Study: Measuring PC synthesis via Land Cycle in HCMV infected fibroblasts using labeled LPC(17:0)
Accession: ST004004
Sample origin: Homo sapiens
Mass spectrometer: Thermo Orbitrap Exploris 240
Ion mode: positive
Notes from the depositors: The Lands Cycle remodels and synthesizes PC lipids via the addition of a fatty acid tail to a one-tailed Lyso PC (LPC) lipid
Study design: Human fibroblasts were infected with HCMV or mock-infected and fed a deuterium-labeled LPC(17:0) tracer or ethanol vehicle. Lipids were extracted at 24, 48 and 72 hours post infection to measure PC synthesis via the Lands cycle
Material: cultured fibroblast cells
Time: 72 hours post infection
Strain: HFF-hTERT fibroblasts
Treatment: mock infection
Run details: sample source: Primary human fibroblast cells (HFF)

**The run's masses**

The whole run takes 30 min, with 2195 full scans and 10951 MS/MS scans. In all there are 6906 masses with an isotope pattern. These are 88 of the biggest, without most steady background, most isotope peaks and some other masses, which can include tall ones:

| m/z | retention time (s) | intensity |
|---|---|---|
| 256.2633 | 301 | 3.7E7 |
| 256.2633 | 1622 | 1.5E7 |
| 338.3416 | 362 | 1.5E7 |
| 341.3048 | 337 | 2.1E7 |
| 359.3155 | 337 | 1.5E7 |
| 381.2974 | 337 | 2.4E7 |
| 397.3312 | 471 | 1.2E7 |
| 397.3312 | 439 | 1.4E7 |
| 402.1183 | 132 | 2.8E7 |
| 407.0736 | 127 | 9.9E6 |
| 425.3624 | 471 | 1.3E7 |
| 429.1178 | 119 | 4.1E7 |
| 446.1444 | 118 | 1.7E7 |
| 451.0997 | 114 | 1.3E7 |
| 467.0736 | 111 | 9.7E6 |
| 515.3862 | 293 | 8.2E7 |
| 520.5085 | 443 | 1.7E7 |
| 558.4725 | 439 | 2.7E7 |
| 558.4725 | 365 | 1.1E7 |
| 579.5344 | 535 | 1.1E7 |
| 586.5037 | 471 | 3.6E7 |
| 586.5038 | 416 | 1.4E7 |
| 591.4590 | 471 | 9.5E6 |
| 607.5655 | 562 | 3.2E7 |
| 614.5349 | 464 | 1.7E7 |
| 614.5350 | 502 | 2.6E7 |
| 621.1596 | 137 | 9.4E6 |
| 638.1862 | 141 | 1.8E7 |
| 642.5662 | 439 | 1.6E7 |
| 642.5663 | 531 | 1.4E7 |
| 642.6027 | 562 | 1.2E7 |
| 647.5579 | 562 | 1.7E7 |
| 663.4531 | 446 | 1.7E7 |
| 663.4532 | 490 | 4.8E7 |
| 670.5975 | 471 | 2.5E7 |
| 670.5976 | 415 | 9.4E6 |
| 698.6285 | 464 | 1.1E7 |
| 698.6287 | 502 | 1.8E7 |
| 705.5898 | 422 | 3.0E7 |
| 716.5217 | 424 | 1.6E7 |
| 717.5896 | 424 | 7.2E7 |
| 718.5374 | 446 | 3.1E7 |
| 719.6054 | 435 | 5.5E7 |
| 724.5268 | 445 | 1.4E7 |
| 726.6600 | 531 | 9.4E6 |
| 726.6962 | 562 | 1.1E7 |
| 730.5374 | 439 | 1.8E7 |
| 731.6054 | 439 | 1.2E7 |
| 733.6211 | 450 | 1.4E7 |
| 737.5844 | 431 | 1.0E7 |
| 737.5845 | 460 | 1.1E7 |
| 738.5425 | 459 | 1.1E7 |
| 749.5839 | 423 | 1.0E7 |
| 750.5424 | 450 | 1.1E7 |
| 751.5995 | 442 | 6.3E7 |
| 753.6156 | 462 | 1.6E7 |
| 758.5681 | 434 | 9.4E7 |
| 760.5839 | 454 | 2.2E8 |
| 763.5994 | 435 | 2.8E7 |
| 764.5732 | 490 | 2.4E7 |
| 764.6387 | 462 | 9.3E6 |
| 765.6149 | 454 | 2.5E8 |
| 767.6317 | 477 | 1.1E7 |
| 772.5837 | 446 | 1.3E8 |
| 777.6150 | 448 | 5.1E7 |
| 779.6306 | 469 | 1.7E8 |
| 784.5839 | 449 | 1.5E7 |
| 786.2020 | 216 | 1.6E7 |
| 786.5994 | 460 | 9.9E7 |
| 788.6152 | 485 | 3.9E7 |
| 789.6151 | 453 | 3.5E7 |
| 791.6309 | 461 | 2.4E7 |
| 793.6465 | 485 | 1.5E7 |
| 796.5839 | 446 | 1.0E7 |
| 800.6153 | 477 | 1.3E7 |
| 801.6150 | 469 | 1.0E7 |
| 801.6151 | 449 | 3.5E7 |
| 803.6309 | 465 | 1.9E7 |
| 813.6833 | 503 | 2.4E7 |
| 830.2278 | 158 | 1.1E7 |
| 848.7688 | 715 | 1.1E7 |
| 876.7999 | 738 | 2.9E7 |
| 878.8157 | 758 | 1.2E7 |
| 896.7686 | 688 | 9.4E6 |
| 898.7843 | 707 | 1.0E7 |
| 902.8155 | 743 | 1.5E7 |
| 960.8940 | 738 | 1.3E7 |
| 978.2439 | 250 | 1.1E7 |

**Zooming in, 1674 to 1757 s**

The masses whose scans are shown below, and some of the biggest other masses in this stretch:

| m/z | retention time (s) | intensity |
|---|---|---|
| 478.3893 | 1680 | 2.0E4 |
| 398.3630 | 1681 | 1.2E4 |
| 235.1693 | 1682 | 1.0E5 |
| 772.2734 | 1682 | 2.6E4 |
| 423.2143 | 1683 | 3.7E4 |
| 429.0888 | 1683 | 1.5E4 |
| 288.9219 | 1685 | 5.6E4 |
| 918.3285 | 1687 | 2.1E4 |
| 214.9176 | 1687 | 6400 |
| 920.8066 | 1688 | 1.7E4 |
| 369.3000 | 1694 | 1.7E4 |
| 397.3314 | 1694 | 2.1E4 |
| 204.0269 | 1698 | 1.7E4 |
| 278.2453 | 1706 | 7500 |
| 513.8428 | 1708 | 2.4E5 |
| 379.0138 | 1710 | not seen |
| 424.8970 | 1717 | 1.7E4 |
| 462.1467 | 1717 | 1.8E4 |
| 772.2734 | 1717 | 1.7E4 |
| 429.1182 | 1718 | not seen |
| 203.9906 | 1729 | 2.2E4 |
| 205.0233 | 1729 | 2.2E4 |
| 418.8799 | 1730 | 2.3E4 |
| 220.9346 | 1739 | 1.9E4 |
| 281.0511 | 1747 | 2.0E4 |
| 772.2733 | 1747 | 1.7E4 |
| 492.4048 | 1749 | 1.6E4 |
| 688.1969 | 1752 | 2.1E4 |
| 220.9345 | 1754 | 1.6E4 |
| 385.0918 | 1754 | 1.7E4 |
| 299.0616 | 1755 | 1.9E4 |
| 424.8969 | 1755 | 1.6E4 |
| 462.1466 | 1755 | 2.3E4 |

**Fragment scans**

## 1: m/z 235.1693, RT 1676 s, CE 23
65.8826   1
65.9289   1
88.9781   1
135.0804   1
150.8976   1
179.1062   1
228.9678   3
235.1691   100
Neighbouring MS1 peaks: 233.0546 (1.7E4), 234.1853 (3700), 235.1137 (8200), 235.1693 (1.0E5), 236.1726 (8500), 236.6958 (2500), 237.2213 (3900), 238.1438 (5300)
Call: Ion formula C15H23O2+; adduct and structure open. This scan alone may not settle the call.

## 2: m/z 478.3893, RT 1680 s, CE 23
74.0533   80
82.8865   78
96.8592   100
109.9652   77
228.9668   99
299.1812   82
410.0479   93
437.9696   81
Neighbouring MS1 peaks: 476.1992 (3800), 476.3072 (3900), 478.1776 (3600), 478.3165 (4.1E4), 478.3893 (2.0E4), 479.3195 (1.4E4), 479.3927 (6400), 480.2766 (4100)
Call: Ion formula probably C29H52NO4+. This scan alone may not settle the call. Much of the strong signal is not assigned to this ion. The spectrum may be mixed.

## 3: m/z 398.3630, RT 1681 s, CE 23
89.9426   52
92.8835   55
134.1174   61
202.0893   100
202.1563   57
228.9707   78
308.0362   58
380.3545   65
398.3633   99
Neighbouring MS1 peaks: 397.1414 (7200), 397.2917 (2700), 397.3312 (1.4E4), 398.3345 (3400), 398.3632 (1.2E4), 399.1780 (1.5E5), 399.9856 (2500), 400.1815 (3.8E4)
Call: Ion formula probably C24H48NO3+. This scan alone may not settle the call. Much of the strong signal is not assigned to this ion.

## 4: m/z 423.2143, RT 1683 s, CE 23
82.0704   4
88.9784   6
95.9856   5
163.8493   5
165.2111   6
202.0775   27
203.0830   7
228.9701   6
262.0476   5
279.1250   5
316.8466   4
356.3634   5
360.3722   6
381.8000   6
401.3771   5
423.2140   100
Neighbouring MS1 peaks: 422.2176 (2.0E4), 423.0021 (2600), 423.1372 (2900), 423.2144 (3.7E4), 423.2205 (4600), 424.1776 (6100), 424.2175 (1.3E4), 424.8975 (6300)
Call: Ion formula probably C24H32NaO5+. This ion alone may not settle the call.

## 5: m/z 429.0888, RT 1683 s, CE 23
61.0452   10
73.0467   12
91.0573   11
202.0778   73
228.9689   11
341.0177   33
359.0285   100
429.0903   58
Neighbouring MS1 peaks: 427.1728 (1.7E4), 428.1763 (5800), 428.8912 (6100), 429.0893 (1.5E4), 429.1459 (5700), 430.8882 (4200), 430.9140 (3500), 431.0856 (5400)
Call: Likely siloxane background ion.

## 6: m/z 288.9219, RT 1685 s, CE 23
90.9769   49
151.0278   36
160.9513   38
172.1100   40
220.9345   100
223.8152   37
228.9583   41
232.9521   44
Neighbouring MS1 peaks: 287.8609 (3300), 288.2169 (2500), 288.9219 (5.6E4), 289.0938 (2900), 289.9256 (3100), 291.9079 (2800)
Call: Likely inorganic or metal-containing ion.

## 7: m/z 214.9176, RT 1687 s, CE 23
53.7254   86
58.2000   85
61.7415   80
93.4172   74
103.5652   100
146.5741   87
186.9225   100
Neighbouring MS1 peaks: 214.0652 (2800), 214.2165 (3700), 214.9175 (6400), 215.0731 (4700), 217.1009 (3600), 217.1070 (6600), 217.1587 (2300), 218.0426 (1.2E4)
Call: Likely inorganic or metal-containing ion. This scan alone may not settle the call.

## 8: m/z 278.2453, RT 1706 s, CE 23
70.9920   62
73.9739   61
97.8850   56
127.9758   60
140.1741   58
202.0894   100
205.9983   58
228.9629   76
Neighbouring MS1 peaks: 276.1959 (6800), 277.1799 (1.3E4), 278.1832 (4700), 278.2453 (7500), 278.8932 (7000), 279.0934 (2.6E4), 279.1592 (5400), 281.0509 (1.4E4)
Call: Ion formula probably C16H33NNaO+. This ion alone may not settle the call. Much of the strong signal is not assigned to this ion. The spectrum may be mixed.

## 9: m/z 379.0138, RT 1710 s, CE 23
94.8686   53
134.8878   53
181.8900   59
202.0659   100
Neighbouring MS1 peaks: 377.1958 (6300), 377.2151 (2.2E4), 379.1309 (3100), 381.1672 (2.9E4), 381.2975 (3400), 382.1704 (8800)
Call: Likely inorganic or metal-containing ion.

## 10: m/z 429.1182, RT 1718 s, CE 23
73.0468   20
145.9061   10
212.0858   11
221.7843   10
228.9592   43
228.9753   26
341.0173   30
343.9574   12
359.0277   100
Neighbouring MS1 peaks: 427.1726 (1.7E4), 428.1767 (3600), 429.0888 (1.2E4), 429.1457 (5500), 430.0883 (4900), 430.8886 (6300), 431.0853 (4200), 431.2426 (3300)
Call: Likely siloxane background ion.

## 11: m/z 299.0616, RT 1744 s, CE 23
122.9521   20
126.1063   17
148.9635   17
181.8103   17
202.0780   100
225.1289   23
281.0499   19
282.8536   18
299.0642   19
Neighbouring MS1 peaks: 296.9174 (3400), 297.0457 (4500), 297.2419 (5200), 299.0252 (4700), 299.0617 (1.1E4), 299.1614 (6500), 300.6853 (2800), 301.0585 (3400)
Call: Candidate ion formulas, none certain: C12H16N2O3PS+, score 0.25. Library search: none.

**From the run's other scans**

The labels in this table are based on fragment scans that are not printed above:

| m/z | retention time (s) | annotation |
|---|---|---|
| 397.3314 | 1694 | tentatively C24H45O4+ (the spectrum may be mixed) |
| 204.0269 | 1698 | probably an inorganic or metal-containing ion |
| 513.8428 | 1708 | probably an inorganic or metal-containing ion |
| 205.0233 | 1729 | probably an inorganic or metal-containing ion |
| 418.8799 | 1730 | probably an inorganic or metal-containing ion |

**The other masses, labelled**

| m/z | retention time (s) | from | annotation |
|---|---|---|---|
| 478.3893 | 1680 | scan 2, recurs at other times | tentatively C29H52NO4+ (the spectrum may be mixed) (perhaps background, or a peak's tail) |
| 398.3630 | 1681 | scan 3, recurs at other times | tentatively C24H48NO3+ (the spectrum may be mixed) (perhaps background, or a peak's tail) |
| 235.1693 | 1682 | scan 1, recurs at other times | probably C15H23O2+ (perhaps background, or a peak's tail) |
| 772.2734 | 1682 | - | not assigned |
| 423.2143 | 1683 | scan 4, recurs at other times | tentatively C24H32NaO5+ (perhaps background, or a peak's tail) |
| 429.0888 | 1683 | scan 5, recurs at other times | probably a siloxane background ion (perhaps background, or a peak's tail) |
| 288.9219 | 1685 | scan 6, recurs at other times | probably an inorganic or metal-containing ion (perhaps background, or a peak's tail) |
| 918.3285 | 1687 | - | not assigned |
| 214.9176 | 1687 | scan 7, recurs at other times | probably an inorganic or metal-containing ion (perhaps background, or a peak's tail) |
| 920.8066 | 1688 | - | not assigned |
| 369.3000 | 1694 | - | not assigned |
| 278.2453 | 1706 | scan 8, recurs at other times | tentatively C16H33NNaO+ (the spectrum may be mixed) (perhaps background, or a peak's tail) |
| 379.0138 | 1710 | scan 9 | probably an inorganic or metal-containing ion (not in the survey scan, so doubtful) |
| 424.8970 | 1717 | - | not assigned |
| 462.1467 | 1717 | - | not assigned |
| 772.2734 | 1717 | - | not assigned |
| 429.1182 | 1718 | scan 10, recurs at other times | probably a siloxane background ion (not in the survey scan, so doubtful) (perhaps background, or a peak's tail) |
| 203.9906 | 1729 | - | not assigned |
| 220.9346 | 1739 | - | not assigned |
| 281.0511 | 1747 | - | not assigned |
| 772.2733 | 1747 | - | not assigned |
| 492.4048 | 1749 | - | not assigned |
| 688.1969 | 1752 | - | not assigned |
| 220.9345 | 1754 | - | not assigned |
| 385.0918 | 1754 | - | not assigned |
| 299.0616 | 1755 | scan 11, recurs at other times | not assigned (perhaps background, or a peak's tail) |
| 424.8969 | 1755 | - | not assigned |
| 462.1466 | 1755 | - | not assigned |